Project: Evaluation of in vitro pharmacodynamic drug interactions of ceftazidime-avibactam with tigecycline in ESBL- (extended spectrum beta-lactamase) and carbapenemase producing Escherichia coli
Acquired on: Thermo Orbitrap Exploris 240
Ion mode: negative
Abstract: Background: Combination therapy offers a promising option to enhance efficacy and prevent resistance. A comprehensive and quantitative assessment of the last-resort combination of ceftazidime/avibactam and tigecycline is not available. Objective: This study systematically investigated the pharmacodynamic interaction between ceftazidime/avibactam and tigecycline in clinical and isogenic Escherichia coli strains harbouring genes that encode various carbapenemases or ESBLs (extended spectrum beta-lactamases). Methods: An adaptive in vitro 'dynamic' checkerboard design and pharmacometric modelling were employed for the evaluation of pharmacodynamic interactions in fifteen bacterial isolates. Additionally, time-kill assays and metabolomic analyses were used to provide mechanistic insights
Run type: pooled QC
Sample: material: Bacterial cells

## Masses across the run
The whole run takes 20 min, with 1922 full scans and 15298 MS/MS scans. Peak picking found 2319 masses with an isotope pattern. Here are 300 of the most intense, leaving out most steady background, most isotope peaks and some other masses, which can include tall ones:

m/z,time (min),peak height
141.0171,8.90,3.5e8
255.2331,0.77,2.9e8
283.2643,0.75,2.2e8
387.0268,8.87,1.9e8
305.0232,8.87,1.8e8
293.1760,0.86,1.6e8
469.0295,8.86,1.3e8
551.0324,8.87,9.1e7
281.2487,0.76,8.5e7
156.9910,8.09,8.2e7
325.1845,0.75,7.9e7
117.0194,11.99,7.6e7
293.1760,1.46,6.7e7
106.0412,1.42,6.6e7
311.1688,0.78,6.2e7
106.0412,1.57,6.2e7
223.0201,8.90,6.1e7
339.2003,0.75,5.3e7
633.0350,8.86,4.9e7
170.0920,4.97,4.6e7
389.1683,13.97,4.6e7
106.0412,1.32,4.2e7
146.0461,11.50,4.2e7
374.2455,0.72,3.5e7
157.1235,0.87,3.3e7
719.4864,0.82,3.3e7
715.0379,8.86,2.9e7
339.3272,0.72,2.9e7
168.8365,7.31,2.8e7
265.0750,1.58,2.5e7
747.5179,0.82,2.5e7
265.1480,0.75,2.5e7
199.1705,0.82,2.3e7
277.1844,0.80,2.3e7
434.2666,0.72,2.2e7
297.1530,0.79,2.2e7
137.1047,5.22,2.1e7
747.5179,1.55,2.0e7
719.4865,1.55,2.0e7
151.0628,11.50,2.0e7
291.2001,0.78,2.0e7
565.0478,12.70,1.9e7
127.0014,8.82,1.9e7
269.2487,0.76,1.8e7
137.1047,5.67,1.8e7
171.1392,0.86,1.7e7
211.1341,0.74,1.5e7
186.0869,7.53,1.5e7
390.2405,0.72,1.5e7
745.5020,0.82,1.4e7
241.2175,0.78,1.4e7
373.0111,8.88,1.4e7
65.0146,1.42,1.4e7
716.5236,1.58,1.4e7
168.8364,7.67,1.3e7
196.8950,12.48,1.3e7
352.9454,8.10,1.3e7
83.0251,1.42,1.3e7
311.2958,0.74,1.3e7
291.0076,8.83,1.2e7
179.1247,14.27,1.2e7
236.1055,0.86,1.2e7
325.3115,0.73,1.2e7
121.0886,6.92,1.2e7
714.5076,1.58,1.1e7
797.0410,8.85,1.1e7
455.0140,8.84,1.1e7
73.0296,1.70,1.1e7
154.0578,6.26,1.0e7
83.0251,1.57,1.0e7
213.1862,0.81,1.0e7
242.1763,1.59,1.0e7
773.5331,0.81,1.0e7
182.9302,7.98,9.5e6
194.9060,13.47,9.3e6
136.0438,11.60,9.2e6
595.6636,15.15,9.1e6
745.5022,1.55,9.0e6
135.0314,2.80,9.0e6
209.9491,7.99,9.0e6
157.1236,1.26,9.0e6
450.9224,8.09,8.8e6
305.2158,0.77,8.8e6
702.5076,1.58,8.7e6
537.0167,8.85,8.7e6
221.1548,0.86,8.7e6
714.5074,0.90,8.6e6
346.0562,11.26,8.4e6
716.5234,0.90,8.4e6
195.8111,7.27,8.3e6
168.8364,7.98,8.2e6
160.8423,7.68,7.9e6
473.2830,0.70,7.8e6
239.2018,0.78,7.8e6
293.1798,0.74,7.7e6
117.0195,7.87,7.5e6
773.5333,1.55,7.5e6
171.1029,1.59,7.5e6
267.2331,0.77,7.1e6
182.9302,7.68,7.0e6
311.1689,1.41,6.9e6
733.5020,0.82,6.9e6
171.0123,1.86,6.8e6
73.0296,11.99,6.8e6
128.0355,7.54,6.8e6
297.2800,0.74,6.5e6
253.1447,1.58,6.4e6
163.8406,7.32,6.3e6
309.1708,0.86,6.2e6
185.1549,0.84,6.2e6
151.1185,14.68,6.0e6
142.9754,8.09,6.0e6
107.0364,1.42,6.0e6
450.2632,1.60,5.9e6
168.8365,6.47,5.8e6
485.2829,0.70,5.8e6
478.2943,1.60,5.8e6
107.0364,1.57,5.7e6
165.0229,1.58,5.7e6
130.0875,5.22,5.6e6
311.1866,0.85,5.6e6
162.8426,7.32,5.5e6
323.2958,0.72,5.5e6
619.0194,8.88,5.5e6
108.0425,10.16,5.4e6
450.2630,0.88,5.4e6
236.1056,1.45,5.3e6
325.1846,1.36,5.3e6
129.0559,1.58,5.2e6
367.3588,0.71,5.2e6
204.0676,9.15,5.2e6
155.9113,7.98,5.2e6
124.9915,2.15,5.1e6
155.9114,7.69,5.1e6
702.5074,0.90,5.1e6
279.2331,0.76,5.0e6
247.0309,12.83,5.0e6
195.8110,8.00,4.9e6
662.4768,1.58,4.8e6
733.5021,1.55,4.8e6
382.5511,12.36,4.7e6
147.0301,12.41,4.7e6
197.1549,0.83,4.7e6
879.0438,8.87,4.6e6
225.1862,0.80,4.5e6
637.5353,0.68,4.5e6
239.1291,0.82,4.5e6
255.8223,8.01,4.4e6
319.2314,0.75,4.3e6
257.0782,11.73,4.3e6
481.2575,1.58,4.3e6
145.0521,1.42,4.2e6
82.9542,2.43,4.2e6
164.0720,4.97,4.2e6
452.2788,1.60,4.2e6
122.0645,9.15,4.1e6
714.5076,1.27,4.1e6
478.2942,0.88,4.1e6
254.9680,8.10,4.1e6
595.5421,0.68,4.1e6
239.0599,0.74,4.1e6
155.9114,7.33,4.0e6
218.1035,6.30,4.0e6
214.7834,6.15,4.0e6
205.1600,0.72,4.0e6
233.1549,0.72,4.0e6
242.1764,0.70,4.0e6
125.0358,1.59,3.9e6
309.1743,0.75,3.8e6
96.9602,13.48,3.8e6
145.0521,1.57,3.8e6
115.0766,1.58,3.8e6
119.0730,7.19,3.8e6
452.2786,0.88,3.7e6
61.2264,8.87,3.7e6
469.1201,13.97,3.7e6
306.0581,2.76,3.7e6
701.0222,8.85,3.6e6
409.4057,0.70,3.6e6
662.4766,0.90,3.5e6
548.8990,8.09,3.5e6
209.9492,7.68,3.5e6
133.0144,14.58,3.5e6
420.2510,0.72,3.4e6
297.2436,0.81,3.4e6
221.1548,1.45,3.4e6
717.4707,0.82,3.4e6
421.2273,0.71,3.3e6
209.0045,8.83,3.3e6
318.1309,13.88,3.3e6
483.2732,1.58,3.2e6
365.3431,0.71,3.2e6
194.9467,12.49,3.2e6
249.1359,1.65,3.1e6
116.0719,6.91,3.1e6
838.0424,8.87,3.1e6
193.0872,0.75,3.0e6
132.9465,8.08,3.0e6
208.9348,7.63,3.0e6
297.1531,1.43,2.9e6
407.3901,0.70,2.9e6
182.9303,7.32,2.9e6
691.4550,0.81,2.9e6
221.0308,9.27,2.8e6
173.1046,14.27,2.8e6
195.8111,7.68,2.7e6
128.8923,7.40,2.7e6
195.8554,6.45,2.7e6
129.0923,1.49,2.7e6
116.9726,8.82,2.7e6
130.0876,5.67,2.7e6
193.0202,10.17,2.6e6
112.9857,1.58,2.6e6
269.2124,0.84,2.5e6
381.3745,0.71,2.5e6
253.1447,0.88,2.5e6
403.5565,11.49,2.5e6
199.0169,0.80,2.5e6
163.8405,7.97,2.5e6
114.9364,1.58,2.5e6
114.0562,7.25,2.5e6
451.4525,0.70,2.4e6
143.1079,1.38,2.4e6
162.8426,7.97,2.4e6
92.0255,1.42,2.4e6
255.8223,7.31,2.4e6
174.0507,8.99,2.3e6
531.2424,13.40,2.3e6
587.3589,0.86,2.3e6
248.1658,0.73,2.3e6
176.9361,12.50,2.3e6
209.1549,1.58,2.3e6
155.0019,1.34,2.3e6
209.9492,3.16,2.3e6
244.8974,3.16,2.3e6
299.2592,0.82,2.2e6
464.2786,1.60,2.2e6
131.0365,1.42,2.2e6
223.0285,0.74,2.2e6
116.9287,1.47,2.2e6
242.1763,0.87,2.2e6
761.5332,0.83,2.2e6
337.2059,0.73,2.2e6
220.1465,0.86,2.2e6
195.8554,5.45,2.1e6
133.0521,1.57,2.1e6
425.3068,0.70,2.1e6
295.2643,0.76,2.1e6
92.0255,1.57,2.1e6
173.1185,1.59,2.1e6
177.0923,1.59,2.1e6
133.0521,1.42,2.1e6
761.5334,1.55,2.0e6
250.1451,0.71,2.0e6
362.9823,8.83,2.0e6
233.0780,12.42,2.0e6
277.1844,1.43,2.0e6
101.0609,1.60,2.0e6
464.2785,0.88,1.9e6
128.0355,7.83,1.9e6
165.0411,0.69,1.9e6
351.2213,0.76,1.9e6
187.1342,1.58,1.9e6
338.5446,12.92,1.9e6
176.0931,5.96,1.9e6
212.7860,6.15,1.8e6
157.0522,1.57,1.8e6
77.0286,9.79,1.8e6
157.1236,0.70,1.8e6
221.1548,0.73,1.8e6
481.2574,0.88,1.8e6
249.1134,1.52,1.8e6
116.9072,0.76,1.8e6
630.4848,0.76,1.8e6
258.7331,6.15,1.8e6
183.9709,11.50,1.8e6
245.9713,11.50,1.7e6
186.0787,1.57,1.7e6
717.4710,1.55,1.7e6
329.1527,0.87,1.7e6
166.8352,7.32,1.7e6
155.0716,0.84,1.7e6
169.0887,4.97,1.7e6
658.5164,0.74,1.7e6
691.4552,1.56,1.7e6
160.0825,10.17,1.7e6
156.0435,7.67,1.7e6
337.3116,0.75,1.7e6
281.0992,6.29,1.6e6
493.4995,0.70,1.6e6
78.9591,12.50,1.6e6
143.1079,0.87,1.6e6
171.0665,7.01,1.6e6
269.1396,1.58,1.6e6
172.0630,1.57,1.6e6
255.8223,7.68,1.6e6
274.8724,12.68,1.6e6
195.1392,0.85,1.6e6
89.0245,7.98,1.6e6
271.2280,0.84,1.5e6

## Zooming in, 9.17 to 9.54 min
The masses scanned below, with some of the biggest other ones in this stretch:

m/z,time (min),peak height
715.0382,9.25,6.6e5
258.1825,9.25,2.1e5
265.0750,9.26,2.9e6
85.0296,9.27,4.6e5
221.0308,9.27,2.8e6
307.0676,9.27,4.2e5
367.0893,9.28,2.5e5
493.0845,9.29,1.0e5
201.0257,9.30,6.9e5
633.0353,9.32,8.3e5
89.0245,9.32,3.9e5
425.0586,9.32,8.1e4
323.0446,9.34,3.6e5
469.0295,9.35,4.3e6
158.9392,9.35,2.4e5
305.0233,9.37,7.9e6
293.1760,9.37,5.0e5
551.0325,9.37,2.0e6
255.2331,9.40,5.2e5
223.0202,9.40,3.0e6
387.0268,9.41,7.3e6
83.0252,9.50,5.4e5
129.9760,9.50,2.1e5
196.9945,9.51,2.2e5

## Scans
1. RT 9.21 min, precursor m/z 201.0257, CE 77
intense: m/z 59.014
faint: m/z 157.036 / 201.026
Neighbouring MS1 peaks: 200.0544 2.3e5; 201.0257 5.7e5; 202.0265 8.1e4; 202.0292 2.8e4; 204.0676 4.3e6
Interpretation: Tentative formulas, best first: C5H13O4S2-, score 0.28.

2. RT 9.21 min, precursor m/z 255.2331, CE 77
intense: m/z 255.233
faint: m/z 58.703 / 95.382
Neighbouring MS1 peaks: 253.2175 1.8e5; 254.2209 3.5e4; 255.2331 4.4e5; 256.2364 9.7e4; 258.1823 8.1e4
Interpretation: The ion is C16H31O2-. A better scan would help confirm this.

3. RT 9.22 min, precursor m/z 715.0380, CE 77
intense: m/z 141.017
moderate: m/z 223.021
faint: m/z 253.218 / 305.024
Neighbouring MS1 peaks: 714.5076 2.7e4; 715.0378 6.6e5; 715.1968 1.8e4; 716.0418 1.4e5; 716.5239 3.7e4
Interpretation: Reads as salt cluster ion (C18H27O18Na8-). Confidence 0.65.

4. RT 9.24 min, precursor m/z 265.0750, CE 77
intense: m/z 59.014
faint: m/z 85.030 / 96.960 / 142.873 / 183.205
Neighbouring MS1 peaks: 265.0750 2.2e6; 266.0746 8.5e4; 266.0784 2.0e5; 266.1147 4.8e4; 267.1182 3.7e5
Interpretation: Best ion formula, uncertain: C10H17O6S-. A better scan would help confirm this. Confidence 0.89.
Peak assignments: 96.960 HO4S- | 85.030 C4H5O2- | 59.014 C2H3O2-

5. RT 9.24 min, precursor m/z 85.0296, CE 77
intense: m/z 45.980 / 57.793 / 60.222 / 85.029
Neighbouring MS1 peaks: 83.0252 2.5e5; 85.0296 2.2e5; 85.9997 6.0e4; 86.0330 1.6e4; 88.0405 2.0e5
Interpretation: The ion is C4H5O2-. A better scan would help confirm this. Some main peaks are unassigned, so the spectrum may be mixed.

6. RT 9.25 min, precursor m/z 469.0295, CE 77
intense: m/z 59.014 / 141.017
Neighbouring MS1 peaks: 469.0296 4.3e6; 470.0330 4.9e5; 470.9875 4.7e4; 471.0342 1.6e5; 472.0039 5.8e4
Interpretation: Reads as salt cluster ion (C12H18O12Na5-). Confidence 0.92.

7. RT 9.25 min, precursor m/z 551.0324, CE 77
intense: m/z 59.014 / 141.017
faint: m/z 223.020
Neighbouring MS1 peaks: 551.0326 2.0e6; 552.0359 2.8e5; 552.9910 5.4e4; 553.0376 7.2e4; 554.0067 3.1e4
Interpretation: Reads as salt cluster ion (C14H21O14Na6-). Confidence 0.94.

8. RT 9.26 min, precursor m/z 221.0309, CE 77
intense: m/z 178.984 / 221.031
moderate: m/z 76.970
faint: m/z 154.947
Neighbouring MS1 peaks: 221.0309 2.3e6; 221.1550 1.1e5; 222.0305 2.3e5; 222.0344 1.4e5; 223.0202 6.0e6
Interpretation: Reads as inorganic or metal-containing ion. Confidence 0.80.

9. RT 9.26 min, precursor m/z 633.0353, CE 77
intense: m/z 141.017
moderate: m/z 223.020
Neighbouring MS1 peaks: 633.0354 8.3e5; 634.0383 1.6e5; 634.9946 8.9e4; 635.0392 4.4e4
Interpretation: Reads as salt cluster ion (C16H24O16Na7-). Confidence 0.73.

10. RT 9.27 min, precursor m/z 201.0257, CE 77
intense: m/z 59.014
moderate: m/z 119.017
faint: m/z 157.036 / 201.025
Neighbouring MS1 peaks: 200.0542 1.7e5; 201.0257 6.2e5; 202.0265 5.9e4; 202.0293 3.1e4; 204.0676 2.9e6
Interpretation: Tentative formulas, best first: C5H13O4S2-, score 0.35.

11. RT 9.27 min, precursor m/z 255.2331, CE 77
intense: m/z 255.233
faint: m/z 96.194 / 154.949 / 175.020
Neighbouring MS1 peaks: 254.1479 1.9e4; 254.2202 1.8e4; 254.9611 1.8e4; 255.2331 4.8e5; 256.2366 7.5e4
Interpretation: The ion is C16H31O2-. A better scan would help confirm this.

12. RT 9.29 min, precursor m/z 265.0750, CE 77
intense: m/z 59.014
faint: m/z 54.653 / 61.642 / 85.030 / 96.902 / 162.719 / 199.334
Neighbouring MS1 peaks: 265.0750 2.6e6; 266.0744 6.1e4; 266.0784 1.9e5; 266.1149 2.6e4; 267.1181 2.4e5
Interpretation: Likely formula C10H18O6S ([M-H]-, ion C10H17O6S-). A better scan would help confirm this. Confidence 0.71.
Peak assignments: 85.030 C4H5O2- | 59.014 C2H3O2-

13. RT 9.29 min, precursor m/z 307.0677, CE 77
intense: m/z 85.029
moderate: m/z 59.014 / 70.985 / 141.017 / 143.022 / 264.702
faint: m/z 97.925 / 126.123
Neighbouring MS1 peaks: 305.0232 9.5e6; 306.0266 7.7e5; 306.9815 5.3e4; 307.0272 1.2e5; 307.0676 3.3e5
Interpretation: Best ion formula, uncertain: C11H15O10-. A better scan would help confirm this. Confidence 0.87.
Possible structures for C11H16O10 [M-H]- (probability): diacetyl 2-(2,3-dihydroxypropoxy)-3-hydroxybutanedioate, CC(=O)OC(=O)C(O)C(OCC(O)CO)C(=O)OC(C)=O: 0.09 | C=C(CC(=O)O)C(=O)OC(C(=O)O)C(O)C(O)C(O)CO: 0.03 | CC(=O)OC(C(=O)O)C(OC(C)=O)C(=O)OC(CO)CO: 0.03 | something else: 0.85
Peak assignments: 85.029 C4H5O2- | 59.014 C2H3O2-

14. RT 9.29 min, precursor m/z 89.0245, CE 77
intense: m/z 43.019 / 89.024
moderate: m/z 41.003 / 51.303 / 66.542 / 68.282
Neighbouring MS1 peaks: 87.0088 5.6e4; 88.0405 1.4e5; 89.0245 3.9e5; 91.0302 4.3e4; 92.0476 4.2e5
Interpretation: The ion is C3H5O3-. Confidence 1.00.
Peak assignments: 89.024 C3H5O3- precursor | 43.019 C2H3O- loss of CH2O2 | 41.003 C2HO- loss of CH4O2

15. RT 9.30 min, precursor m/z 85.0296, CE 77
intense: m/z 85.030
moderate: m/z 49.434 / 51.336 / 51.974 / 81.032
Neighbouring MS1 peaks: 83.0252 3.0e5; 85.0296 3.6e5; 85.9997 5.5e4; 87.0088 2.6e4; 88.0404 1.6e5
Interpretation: Best ion formula, uncertain: C4H5O2-. A better scan would help confirm this. Some main peaks are unassigned, so the spectrum may be mixed.

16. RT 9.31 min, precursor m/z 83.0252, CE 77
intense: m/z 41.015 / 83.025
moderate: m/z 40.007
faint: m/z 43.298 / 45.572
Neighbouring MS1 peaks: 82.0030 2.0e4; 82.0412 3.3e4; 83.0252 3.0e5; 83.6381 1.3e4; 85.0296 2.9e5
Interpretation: Likely formula C3H4N2O ([M-H]-, ion C3H3N2O-). Confidence 0.98.
Possible structures for C3H4N2O [M-H]- (probability): N-cyanoacetamide, CC(=O)NC#N: 0.17 | 5-methyl-1,2,4-oxadiazole, Cc1ncno1: 0.04 | something else: 0.79

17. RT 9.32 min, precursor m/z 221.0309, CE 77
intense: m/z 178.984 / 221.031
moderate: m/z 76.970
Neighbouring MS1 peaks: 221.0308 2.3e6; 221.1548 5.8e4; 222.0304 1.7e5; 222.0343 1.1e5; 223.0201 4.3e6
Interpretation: Reads as inorganic or metal-containing ion. Confidence 0.80.

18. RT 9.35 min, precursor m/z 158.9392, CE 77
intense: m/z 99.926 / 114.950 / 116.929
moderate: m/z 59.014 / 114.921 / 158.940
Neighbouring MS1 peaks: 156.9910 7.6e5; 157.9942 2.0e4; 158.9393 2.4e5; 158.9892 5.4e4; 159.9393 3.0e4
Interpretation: Reads as inorganic or metal-containing ion. Confidence 0.80.

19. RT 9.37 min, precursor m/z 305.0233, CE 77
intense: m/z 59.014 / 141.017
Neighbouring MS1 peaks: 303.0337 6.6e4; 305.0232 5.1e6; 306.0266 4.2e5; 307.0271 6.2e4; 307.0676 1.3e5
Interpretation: Reads as salt cluster ion (C8H12O8Na3-). Confidence 0.97.

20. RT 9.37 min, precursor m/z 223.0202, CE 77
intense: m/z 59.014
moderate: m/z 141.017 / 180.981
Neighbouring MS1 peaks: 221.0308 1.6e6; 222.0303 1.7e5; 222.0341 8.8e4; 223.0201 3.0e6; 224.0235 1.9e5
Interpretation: Reads as salt cluster ion (C6H9O6Na2-). Confidence 0.97.

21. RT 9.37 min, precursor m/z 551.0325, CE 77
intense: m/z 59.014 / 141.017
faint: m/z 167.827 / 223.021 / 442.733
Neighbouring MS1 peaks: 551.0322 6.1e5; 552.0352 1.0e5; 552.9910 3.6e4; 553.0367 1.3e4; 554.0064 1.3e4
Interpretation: Reads as salt cluster ion (C14H21O14Na6-). Confidence 0.94.

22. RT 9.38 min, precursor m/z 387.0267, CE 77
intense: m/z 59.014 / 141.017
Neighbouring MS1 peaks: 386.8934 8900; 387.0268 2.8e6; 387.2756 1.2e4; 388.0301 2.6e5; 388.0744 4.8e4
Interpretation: Reads as salt cluster ion (C10H15O10Na4-). A better scan would help confirm this. Confidence 0.86.

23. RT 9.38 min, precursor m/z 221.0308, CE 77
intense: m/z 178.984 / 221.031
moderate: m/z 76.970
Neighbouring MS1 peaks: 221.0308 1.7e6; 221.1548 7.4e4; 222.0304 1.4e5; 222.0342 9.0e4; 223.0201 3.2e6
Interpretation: Reads as inorganic or metal-containing ion. Confidence 0.80.

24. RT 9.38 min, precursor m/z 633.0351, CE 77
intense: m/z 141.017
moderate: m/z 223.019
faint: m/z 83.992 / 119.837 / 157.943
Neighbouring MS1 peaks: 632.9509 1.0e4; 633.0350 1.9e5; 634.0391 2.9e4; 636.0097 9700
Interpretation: Reads as salt cluster ion (C16H24O16Na7-). A better scan would help confirm this. Confidence 0.71.

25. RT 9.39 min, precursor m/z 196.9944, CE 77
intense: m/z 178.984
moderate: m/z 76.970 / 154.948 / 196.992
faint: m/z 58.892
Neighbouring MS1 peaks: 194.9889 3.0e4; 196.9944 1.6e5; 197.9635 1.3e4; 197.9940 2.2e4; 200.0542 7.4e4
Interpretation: Reads as inorganic or metal-containing ion. A better scan would help confirm this. Confidence 0.78.

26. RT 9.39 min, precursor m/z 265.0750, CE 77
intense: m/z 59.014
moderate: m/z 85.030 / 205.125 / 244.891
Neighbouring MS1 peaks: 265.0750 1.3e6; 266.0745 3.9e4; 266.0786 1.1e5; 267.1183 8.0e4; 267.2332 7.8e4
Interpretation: Best ion formula, uncertain: C10H17O6S-. A better scan would help confirm this. Confidence 0.86.
Peak assignments: 85.030 C4H5O2- | 59.014 C2H3O2-

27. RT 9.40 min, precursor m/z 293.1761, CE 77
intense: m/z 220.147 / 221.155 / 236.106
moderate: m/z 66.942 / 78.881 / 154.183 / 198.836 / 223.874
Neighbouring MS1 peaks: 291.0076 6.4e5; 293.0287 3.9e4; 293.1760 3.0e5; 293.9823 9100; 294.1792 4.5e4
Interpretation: Tentative formulas, best first: C17H25O4-, score 0.87.

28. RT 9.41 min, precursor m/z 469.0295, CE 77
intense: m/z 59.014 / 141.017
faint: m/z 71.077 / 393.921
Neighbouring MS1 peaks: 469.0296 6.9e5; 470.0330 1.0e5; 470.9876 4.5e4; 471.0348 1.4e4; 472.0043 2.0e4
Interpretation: Reads as salt cluster ion (C12H18O12Na5-). A better scan would help confirm this. Confidence 0.71.

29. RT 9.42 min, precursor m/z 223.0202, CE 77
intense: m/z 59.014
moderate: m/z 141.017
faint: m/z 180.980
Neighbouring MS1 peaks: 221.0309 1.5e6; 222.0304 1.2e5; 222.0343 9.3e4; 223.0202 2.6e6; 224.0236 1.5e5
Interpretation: Reads as salt cluster ion (C6H9O6Na2-). Confidence 0.97.

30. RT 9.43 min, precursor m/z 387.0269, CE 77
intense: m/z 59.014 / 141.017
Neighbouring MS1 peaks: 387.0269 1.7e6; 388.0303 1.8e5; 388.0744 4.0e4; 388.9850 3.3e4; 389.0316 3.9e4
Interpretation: Reads as salt cluster ion (C10H15O10Na4-). A better scan would help confirm this. Confidence 0.83.

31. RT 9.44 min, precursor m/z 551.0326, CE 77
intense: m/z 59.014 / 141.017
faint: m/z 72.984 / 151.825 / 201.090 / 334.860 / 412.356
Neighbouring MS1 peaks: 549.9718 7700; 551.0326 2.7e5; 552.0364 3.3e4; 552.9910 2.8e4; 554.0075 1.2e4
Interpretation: Reads as salt cluster ion (C14H21O14Na6-). A better scan would help confirm this. Confidence 0.92.

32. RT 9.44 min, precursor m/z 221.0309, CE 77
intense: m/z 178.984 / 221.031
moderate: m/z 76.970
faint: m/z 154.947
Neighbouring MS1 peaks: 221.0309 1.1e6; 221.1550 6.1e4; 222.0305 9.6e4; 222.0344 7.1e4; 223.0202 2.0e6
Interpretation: Reads as inorganic or metal-containing ion. Confidence 0.80.

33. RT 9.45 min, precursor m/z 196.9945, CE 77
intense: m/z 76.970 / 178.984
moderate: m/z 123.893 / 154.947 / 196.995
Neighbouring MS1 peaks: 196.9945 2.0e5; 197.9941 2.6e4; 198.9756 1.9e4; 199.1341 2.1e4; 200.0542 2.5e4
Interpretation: Reads as inorganic or metal-containing ion. A better scan would help confirm this. Confidence 0.78.

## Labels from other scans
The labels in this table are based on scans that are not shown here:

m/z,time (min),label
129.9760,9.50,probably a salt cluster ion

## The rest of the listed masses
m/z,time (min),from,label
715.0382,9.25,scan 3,probably a salt cluster ion
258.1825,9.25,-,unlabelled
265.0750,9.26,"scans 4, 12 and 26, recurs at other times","probably C10H18O6S [M-H]- (perhaps background, or a peak's tail)"
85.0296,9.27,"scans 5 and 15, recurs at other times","probably C4H5O2- (the spectrum may be mixed) (perhaps background, or a peak's tail)"
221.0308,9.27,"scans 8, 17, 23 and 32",probably an inorganic or metal-containing ion
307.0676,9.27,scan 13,tentatively C11H15O10-
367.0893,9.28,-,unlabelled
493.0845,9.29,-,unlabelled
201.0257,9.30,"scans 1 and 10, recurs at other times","unlabelled (perhaps background, or a peak's tail)"
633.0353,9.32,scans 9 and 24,probably a salt cluster ion
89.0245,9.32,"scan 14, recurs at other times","C3H5O3- (perhaps background, or a peak's tail)"
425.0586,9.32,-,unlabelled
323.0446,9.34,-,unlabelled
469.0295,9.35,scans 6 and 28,probably a salt cluster ion
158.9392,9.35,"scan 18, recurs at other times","probably an inorganic or metal-containing ion (perhaps background, or a peak's tail)"
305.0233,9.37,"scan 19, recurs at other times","probably a salt cluster ion (perhaps background, or a peak's tail)"
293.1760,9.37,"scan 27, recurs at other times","unlabelled (perhaps background, or a peak's tail)"
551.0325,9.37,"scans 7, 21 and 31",probably a salt cluster ion
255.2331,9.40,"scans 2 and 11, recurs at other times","probably C16H31O2- (perhaps background, or a peak's tail)"
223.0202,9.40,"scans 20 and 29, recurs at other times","probably a salt cluster ion (perhaps background, or a peak's tail)"
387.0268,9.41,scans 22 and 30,probably a salt cluster ion
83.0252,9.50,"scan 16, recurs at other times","probably C3H4N2O [M-H]- (perhaps background, or a peak's tail)"
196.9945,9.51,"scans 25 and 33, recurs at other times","probably an inorganic or metal-containing ion (perhaps background, or a peak's tail)"